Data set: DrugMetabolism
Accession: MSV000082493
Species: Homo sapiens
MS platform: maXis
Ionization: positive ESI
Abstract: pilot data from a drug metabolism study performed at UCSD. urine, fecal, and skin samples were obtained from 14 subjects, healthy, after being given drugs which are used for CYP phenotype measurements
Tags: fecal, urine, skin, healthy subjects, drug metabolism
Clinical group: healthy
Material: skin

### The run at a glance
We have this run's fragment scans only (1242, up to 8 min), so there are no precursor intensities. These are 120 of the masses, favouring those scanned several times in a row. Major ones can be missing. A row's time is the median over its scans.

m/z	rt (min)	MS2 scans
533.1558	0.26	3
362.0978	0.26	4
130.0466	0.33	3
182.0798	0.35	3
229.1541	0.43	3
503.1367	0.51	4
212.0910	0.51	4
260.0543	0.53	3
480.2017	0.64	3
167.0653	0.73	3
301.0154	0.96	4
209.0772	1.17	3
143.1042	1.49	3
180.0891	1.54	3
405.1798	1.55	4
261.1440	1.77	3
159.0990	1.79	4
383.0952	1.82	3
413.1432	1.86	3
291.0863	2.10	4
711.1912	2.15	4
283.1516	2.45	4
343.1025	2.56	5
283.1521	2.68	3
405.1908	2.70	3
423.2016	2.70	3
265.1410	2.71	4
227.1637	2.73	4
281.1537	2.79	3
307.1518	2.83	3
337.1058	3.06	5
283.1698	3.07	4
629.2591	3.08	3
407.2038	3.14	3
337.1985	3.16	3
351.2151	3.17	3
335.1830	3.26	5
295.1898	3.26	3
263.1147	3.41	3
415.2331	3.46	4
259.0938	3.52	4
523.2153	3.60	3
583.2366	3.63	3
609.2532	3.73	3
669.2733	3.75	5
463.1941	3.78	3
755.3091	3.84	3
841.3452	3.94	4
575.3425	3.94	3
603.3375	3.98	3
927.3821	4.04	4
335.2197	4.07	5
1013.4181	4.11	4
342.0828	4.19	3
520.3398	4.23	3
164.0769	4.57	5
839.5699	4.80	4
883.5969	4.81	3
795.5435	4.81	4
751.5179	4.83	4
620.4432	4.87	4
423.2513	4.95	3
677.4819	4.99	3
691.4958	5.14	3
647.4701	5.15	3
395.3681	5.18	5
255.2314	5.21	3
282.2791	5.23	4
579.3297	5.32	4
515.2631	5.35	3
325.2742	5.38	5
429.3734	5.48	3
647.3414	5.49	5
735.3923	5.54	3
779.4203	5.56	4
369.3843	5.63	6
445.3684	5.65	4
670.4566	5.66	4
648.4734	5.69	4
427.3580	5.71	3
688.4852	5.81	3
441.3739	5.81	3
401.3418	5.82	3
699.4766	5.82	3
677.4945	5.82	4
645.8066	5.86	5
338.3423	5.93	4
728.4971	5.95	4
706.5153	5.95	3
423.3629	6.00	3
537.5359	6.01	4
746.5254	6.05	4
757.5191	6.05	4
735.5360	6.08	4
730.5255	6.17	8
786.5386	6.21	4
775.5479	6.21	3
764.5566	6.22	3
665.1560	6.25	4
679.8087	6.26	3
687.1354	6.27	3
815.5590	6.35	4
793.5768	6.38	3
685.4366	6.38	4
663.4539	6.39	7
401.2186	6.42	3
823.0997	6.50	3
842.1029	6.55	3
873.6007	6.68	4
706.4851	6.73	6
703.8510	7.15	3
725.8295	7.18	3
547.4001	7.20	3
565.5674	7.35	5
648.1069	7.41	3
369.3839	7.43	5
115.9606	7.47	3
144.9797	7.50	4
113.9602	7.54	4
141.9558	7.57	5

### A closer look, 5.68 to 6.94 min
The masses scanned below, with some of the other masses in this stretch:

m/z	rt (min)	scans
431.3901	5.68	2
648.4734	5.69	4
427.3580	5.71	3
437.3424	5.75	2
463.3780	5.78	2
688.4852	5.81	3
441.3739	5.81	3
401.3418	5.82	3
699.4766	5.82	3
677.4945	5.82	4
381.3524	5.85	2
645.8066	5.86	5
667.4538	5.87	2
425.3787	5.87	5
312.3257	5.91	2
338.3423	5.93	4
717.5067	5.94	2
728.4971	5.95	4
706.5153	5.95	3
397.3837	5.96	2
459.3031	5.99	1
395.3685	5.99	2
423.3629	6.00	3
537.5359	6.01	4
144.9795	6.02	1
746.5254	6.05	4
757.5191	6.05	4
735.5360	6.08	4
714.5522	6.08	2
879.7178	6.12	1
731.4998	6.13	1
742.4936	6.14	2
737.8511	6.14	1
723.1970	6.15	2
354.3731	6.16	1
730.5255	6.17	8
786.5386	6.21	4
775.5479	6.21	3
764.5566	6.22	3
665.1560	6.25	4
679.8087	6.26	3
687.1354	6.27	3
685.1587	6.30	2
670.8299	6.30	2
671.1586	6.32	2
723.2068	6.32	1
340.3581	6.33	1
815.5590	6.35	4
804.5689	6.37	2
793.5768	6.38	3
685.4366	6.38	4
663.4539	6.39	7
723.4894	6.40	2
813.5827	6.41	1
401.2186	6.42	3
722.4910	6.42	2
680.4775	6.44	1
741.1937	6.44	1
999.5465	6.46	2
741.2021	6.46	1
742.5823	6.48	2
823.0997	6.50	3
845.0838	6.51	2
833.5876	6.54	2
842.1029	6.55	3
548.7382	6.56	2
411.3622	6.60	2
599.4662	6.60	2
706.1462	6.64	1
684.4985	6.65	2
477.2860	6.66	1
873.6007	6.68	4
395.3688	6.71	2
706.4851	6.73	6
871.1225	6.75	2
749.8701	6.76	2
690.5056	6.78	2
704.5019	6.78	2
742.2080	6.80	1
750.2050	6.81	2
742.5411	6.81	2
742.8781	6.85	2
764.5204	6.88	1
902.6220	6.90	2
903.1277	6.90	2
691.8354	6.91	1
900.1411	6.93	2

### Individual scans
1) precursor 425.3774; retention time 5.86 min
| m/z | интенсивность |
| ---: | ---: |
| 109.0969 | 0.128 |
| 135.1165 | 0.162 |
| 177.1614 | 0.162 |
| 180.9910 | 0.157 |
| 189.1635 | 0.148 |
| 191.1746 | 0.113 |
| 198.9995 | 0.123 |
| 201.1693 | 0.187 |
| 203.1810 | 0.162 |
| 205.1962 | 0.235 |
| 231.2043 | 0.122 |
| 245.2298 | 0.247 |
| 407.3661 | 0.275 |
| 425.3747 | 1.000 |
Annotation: Composition C30H49O+; not identified further.

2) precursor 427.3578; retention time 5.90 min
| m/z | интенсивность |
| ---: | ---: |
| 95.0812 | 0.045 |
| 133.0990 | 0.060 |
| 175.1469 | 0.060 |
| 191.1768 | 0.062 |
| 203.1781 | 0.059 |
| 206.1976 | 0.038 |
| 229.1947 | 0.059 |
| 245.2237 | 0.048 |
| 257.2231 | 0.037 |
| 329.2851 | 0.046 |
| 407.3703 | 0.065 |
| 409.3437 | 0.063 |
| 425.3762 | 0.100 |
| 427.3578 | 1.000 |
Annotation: Best ion formula, uncertain: C29H47O2+. Confidence 0.79.
Structure candidates for C29H46O2 [M+H]+, most likely first:
- CC1C(O)CCC2(C)C1CCC1(C)C2CC=C2C3CC(C)(C)CCC3(C=O)CCC21C: 0.10
- CC1CCCC2(C)CCC3(C)C(=CCC4C5(C)CCCC(C)(C(=O)O)C5CCC43C)C12: 0.04
- CC1(C)CCC2(O)CCC3(C)C(=CCC4C5(C)CCC(=O)C(C)(C)C5CCC43C)C2C1: 0.04
- not listed: 0.82
Peak formulas, by exact mass:
- 427.3578: C29H47O2+ (precursor)
- 409.3437: C29H45O+ (H2O lost)
- 329.2851: C23H37O+ (C6H10O lost)
- 257.2231: C19H29+ (C10H18O2 lost)
- 245.2237: C18H29+ (C11H18O2 lost)
- 229.1947: C17H25+ (C12H22O2 lost)
- 203.1781: C15H23+
- 191.1768: C14H23+
- 175.1469: C13H19+
- 133.0990: C10H13+

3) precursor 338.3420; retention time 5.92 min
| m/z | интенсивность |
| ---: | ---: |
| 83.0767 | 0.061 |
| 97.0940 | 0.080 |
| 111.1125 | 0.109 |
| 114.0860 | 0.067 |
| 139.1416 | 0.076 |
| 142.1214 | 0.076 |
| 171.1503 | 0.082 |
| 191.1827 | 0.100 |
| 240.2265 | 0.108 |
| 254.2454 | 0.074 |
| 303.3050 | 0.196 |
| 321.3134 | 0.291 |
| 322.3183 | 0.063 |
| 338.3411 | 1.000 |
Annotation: C22H44NO+; most likely C22H43NO as [M+H]+. No structure assigned.

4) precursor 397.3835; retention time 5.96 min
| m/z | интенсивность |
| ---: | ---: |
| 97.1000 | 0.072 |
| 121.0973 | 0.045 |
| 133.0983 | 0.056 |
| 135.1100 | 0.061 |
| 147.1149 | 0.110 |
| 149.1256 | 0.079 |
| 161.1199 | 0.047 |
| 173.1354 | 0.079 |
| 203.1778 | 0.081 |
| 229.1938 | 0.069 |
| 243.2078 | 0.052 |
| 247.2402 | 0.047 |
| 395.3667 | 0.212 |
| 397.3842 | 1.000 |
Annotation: Best ion formula, uncertain: C29H49+. A better scan would help confirm this.

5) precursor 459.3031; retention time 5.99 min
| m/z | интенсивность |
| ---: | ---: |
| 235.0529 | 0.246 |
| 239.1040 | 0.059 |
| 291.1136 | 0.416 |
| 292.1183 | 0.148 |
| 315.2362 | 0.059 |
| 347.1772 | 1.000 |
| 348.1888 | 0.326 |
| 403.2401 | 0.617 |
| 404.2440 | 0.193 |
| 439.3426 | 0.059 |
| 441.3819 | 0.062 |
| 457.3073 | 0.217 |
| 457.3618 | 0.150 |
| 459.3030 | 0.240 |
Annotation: [M+H]+ of C28H43O3P; best candidate, uncertain: bis(2,4-ditert-butylphenyl) hydrogen phosphite, CC(C)(C)c1ccc(OP(O)Oc2ccc(C(C)(C)C)cc2C(C)(C)C)c(C(C)(C)C)c1. Confidence 0.50. Likely class: Benzene and substituted derivatives.
Structure candidates for C28H43O3P [M+H]+, most likely first:
- bis(2,4-ditert-butylphenyl) hydrogen phosphite, CC(C)(C)c1ccc(OP(O)Oc2ccc(C(C)(C)C)cc2C(C)(C)C)c(C(C)(C)C)c1: 0.50
- bis(2,6-ditert-butylphenyl) hydrogen phosphite, CC(C)(C)c1cccc(C(C)(C)C)c1OP(O)Oc1c(C(C)(C)C)cccc1C(C)(C)C: 0.03
- not listed: 0.47
Peak formulas, by exact mass:
- 459.3030: C28H44O3P+ (precursor)
- 403.2401: C24H36O3P+ (C4H8 lost)
- 347.1772: C20H28O3P+ (C8H16 lost)
- 291.1136: C16H20O3P+ (C12H24 lost)

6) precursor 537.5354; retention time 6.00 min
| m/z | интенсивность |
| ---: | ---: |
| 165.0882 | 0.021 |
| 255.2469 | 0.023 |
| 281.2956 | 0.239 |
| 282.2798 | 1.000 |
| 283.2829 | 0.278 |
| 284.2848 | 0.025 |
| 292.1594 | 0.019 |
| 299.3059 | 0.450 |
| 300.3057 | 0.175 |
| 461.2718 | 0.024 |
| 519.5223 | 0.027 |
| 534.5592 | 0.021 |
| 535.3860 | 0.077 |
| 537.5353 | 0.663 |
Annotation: [M+H]+ of C34H68N2O2; a weak lead is N-[2-(hexadecanoylamino)ethyl]hexadecanamide, CCCCCCCCCCCCCCCC(=O)NCCNC(=O)CCCCCCCCCCCCCCC or something close to it. Confidence 0.66. Likely class: Fatty Acyls.
Peak formulas, by exact mass:
- 537.5353: C34H69N2O2+ (precursor)
- 299.3059: C18H39N2O+
- 282.2798: C18H36NO+
- 281.2956: C18H37N2+

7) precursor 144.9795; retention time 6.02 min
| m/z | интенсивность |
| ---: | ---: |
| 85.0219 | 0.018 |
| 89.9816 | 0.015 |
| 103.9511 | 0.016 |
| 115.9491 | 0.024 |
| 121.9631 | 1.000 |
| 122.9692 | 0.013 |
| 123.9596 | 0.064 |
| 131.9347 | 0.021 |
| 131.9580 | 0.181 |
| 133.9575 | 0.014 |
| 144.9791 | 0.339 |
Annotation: Likely inorganic or metal-containing ion. Confidence 0.80.

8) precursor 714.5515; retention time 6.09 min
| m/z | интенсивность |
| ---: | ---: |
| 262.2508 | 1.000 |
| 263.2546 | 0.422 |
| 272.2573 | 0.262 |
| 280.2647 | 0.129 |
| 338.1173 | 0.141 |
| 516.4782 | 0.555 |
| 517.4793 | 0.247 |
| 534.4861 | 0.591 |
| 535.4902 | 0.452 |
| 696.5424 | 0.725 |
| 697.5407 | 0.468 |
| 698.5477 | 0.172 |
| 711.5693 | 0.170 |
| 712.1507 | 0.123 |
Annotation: A weak lead: HexCer 34:2;O3, C40H75NO9, [M+H]+. Confidence 0.56.
Peak formulas, by exact mass:
- 696.5424: C40H74NO8+ (H2O lost)
- 535.4902: C38H63O+
- 534.4861: C34H64NO3+ (C6H12O6 lost)
- 516.4782: C34H62NO2+ (C6H14O7 lost)
- 280.2647: C18H34NO+
- 272.2573: C16H34NO2+
- 262.2508: C18H32N+

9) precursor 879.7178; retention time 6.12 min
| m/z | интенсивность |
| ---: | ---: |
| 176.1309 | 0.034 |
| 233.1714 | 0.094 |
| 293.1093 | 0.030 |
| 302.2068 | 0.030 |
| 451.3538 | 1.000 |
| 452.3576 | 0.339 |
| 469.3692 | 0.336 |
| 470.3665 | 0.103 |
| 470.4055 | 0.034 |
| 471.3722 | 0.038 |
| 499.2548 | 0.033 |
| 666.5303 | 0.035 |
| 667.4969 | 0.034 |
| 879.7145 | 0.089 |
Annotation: Best ion formula, uncertain: C58H96NaO4+. Confidence 0.88. Likely class: Steroids and steroid derivatives.
Peak formulas, by exact mass:
- 879.7145: C58H96NaO4+ (precursor)
- 469.3692: C31H49O3+
- 233.1714: C12H25O4+

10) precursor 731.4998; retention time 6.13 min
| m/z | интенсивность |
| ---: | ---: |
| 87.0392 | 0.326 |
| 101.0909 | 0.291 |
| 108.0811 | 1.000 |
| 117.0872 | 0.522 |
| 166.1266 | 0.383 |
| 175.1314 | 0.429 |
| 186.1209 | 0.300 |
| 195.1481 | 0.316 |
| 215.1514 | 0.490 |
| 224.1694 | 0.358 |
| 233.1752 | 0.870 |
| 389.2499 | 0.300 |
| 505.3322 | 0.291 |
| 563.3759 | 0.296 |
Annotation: Best ion formula, uncertain: C41H73NaO7P+. This ion alone may not settle the call. Confidence 0.74.
Peak formulas, by exact mass:
- 563.3759: C31H57NaO5P+ (C10H16O2 lost)
- 233.1752: C12H25O4+
- 175.1314: C9H19O3+

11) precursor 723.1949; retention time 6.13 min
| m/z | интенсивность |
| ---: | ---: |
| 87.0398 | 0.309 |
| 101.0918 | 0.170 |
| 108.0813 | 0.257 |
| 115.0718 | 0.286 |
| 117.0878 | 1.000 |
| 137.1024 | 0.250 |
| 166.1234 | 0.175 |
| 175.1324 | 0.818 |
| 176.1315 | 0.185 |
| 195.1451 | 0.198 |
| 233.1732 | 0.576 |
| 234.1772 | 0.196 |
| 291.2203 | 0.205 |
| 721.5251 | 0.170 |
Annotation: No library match. No confident formula. Fragments with one fitting formula: 166.1234 C10H16NO+, 108.0813 C7H10N+.

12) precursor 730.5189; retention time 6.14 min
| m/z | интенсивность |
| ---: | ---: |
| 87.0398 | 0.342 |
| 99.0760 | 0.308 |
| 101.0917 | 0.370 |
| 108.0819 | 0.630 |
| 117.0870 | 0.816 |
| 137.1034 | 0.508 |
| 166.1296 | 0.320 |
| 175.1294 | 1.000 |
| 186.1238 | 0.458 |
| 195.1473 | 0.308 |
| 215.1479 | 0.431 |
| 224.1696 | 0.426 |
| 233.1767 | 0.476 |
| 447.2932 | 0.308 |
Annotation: Best ion formula, uncertain: C41H74NNaO6P+. This ion alone may not settle the call.

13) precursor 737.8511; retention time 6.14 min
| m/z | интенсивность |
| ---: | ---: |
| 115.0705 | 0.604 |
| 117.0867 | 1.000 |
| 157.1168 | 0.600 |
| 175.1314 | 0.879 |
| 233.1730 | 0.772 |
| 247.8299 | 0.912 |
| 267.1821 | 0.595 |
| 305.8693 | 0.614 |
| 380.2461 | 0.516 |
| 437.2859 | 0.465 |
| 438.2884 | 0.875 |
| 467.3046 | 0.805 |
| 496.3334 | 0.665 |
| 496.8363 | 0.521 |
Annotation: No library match. No confident formula.

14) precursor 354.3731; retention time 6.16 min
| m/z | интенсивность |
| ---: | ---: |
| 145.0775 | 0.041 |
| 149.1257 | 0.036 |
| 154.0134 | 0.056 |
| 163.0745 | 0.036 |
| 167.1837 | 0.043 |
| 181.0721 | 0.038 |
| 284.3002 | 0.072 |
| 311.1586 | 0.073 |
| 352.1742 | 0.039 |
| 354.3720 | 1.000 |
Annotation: Best ion formula, uncertain: C23H48NO+. A better scan would help confirm this.

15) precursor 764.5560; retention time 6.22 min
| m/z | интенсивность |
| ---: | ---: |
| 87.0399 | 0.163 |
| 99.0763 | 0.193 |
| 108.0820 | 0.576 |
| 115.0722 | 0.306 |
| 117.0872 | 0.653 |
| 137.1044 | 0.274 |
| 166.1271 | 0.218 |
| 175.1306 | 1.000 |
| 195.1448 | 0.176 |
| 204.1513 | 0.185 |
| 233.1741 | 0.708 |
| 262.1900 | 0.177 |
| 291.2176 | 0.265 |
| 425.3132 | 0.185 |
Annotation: A weak lead: HexCer 36:2;O3, C42H79NO9, [M+Na]+. This ion alone may not settle the call. Confidence 0.65.
Peak formulas, by exact mass:
- 233.1741: C12H25O4+
- 175.1306: C9H19O3+
- 108.0820: C7H10N+

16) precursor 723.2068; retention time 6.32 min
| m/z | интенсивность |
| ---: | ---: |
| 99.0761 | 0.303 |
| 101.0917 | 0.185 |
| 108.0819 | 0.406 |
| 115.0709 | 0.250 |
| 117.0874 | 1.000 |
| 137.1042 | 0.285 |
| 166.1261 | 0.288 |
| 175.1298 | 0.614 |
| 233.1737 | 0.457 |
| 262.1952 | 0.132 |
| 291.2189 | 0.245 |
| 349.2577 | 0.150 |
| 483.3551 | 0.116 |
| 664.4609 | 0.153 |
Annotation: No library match. No confident formula. Fragments with one fitting formula: 108.0819 C7H10N+.

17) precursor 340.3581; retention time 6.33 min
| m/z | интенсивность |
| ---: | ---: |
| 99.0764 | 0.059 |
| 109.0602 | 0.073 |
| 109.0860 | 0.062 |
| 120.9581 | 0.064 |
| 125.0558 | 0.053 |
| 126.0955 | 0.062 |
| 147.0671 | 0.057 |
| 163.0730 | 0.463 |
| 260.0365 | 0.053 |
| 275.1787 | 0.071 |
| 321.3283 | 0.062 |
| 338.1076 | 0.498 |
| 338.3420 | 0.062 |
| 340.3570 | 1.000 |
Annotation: Best ion formula, uncertain: C22H46NO+. A better scan would help confirm this.

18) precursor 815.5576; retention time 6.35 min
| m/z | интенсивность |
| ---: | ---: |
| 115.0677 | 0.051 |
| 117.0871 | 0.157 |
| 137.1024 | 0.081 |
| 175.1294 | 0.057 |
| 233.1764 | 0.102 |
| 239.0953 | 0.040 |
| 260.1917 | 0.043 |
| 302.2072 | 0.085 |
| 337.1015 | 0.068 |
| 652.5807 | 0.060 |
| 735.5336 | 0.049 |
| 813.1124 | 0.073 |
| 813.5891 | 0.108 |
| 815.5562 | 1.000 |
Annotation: Best ion formula, uncertain: C46H81NaO8P+. This ion alone may not settle the call.

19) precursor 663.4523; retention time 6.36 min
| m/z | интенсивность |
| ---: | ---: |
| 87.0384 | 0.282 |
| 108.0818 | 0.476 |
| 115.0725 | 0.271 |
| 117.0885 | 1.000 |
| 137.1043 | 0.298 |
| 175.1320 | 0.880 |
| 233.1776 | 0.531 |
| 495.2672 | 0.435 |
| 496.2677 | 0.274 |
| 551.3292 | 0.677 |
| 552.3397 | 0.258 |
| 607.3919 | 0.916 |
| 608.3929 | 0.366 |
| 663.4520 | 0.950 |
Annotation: Composition C42H64O4P+; not identified further. A better scan would help confirm this.

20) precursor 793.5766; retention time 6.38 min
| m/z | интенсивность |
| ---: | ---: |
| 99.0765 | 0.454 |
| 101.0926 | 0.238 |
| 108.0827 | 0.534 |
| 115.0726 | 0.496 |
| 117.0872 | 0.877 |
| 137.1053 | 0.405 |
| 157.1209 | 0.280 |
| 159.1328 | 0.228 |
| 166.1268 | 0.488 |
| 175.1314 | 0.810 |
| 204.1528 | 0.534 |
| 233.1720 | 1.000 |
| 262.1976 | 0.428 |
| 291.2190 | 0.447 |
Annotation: Best ion formula, uncertain: C46H82O8P+. This ion alone may not settle the call. Much of the strong signal is not assigned to this ion.

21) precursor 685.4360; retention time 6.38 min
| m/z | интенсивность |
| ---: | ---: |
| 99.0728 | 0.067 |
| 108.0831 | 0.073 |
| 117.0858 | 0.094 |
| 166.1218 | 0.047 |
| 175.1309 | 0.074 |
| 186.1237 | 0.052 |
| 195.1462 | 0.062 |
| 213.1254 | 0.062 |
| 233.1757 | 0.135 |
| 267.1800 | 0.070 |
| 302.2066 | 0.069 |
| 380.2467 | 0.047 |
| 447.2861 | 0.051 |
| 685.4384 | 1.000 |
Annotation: Composition C42H63NaO4P+; not identified further. This ion alone may not settle the call.

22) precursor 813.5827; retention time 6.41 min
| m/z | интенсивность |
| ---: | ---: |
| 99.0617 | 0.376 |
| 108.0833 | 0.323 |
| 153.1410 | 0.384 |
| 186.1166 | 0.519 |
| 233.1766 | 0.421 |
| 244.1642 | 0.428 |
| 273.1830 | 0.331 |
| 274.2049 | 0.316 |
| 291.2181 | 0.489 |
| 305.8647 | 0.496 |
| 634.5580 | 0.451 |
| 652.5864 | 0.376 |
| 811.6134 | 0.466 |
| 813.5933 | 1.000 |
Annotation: Best ion formula, uncertain: C47H83NaO7P+. This ion alone may not settle the call.

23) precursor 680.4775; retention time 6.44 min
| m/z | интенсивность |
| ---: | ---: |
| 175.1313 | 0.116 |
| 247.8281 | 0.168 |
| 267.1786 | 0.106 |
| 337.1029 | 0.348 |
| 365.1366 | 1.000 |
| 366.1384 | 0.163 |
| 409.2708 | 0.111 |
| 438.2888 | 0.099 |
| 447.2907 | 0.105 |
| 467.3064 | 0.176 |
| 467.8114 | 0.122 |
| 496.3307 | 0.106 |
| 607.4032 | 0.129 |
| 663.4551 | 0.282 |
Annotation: Best ion formula, uncertain: C42H67NO4P+. A better scan would help confirm this. Much of the strong signal is not assigned to this ion.

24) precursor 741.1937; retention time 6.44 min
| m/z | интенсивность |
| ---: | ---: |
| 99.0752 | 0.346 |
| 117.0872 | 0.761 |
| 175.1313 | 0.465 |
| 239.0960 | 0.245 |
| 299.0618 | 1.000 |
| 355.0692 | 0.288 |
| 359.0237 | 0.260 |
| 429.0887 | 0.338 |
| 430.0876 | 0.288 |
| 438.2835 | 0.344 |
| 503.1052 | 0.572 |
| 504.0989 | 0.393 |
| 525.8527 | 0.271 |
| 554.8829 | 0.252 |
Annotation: Likely siloxane background ion. A better scan would help confirm this. Confidence 0.93.

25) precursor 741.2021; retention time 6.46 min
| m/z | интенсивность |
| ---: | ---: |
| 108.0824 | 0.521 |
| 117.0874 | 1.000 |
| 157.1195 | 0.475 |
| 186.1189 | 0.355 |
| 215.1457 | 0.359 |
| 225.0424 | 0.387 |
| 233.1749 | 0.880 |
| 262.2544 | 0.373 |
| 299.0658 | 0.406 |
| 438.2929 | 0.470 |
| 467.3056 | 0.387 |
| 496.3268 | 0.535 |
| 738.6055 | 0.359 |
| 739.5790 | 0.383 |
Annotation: Likely siloxane background ion. A better scan would help confirm this. Confidence 0.93.

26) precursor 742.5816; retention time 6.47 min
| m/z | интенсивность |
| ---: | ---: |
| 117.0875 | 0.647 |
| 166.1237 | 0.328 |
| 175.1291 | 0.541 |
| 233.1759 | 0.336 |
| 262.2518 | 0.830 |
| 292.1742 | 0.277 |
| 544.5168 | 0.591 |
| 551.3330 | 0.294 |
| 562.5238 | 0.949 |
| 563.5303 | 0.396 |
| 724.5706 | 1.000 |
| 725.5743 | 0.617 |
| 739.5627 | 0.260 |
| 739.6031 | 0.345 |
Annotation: Probably HexCer 36:2;O3, C42H79NO9, as [M+H]+.

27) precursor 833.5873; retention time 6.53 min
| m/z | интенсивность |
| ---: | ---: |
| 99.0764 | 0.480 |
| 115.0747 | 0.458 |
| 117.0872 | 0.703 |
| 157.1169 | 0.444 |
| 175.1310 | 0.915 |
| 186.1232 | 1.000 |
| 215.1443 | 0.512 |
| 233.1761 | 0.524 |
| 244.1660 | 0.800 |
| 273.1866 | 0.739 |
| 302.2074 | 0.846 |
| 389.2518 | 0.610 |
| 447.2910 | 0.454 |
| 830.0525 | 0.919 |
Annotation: Best ion formula, uncertain: C48H83NO8P+. The selected precursor is its M+1 isotope peak. Confidence 0.51.

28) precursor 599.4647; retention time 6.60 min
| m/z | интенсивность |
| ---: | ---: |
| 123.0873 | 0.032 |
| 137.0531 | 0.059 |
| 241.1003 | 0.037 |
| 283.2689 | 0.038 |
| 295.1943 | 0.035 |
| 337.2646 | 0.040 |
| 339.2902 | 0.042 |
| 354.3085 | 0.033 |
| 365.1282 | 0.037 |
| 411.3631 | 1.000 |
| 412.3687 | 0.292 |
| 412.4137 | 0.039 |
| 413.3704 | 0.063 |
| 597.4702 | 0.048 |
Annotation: Best ion formula, uncertain: C38H63O5+. A better scan would help confirm this. Confidence 0.72.
Structure candidates for C38H62O5 [M+H]+, most likely first:
- CCC(CCC(C)C1CCC2C3C(=O)C=C4CC(OC(=O)CCCCCCCC(=O)O)CCC4(C)C3CCC12C)C(C)C (in silico): 0.10
- not listed: 0.90
Peak formulas, by exact mass:
- 411.3631: C29H47O+ (C9H16O4 lost)
- 339.2902: C21H39O3+

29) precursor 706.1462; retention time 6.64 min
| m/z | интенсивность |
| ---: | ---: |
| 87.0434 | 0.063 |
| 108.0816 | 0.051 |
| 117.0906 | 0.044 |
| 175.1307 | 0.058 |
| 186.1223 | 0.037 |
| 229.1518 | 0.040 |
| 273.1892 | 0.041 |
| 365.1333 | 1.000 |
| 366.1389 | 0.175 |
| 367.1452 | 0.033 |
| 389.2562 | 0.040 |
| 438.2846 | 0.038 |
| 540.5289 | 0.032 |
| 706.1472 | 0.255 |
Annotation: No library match. No confident formula. Fragments with one fitting formula: 108.0816 C7H10N+, 87.0434 C4H7O2+.

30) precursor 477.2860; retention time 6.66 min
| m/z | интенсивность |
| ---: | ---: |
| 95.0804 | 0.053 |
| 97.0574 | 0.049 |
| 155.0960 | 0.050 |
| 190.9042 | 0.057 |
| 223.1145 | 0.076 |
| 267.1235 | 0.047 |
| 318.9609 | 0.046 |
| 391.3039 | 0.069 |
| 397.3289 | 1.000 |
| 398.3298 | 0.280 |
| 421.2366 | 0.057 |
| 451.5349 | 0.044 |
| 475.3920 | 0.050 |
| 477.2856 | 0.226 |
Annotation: Best ion formula, uncertain: C22H46NaO7S+. A better scan would help confirm this. Confidence 0.71.
Structure candidates for C22H46O7S [M+Na]+, most likely first:
- 2-[2-(2-hexadecoxyethoxy)ethoxy]ethyl hydrogen sulfate, CCCCCCCCCCCCCCCCOCCOCCOCCOS(=O)(=O)O: 0.32
- not listed: 0.68
Peak formulas, by exact mass:
- 477.2856: C22H46NaO7S+ (precursor)
- 397.3289: C22H46NaO4+ (SO3 lost)
- 391.3039: C21H43O6+ (CH3NaOS lost)
- 267.1235: C11H23O5S+

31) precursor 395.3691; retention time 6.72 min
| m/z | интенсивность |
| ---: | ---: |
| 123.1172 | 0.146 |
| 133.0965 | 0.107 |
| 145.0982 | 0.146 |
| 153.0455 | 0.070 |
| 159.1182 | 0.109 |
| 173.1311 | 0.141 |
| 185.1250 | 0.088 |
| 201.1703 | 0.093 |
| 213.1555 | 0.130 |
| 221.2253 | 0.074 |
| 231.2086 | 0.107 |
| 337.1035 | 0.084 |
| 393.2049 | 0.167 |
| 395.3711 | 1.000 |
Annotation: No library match. No confident formula. Fragments with one fitting formula: 123.1172 C9H15+.

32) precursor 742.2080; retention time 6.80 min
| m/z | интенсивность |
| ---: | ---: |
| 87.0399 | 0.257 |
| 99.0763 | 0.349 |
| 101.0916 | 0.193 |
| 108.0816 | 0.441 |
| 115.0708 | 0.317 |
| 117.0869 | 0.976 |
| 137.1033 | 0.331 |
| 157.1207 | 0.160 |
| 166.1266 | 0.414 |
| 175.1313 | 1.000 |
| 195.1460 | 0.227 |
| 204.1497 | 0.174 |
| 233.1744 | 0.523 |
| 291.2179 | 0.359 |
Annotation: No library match. No confident formula. Fragments with one fitting formula: 108.0816 C7H10N+.

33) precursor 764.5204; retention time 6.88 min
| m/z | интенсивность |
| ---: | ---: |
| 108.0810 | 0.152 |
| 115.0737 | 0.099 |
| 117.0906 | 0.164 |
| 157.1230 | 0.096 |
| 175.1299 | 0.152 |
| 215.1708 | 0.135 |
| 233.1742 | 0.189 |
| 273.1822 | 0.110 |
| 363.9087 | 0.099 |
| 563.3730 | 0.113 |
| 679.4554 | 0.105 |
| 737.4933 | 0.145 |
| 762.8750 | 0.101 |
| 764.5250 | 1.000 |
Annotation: Best ion formula, uncertain: C43H75NO8P+. A better scan would help confirm this. Confidence 0.65.
Peak formulas, by exact mass:
- 764.5250: C43H75NO8P+ (precursor)
- 563.3730: C29H56O8P+
- 273.1822: C18H25O2+
- 233.1742: C12H25O4+
- 157.1230: C9H17O2+
- 117.0906: C6H13O2+
- 115.0737: C6H11O2+
- 108.0810: C7H10N+

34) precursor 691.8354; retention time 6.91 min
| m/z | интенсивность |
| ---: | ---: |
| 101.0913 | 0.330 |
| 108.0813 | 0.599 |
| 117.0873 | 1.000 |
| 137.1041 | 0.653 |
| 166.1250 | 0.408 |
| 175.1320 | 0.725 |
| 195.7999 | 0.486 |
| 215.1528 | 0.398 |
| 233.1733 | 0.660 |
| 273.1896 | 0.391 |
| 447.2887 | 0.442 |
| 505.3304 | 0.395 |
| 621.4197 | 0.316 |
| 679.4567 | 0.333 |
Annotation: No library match. No confident formula. Fragments with one fitting formula: 108.0813 C7H10N+.

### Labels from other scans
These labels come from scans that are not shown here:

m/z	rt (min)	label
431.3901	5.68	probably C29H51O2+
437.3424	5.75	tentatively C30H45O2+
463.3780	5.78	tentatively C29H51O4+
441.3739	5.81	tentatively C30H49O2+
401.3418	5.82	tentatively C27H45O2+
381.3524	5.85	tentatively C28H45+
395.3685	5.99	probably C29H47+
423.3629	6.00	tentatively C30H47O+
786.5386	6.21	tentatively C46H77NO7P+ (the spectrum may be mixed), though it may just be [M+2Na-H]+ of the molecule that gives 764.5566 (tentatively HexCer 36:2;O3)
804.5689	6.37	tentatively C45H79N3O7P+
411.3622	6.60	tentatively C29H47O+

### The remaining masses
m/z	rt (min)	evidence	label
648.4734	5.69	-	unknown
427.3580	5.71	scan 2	tentatively C29H47O2+
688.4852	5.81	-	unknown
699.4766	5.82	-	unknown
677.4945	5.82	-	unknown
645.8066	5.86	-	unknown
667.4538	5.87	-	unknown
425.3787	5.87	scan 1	probably C30H49O+
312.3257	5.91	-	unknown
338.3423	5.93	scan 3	probably C22H43NO [M+H]+
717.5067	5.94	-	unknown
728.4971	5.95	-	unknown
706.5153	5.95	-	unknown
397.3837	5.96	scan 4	tentatively C29H49+
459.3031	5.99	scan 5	tentatively bis(2,4-ditert-butylphenyl) hydrogen phosphite, C28H43O3P [M+H]+, usually a lab contaminant
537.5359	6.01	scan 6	tentatively N-[2-(hexadecanoylamino)ethyl]hexadecanamide or an isomer, C34H68N2O2 [M+H]+, usually a lab contaminant
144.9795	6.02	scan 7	probably an inorganic or metal-containing ion
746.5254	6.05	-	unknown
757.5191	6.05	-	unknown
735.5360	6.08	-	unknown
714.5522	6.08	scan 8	tentatively HexCer 34:2;O3, C40H75NO9 [M+H]+
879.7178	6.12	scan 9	tentatively C58H96NaO4+
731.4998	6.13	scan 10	tentatively C41H73NaO7P+
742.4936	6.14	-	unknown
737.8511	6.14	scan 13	unknown
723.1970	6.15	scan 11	unknown
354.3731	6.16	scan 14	tentatively C23H48NO+
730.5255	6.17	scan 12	tentatively C41H74NNaO6P+
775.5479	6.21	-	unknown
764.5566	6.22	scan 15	tentatively HexCer 36:2;O3, C42H79NO9 [M+Na]+
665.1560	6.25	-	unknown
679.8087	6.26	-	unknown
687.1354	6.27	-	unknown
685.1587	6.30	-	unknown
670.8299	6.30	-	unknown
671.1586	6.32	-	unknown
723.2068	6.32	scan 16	unknown
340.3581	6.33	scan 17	tentatively C22H46NO+
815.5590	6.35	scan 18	tentatively C46H81NaO8P+
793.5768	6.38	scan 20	tentatively C46H82O8P+ (the spectrum may be mixed)
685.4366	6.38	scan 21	probably C42H63NaO4P+
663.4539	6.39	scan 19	probably C42H64O4P+
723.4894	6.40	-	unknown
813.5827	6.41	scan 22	tentatively C47H83NaO7P+
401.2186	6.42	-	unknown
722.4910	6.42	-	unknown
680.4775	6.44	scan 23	tentatively C42H67NO4P+ (the spectrum may be mixed)
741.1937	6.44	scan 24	probably a siloxane background ion
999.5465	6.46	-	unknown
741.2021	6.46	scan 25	probably a siloxane background ion
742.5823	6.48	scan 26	likely HexCer 36:2;O3, C42H79NO9 [M+H]+
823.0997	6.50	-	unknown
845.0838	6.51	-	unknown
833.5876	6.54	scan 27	perhaps an isotope peak of C48H83NO8P+
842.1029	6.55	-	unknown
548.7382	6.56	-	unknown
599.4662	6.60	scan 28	tentatively C38H63O5+
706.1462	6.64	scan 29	unknown
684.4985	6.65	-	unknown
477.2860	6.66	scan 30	tentatively C22H46NaO7S+
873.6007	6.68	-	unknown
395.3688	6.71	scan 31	unknown
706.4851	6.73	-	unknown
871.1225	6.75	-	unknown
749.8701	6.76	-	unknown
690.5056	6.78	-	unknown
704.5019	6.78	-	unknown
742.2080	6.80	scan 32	unknown
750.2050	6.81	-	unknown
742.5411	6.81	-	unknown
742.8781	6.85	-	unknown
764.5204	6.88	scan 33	tentatively C43H75NO8P+
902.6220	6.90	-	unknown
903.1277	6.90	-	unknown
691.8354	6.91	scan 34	unknown
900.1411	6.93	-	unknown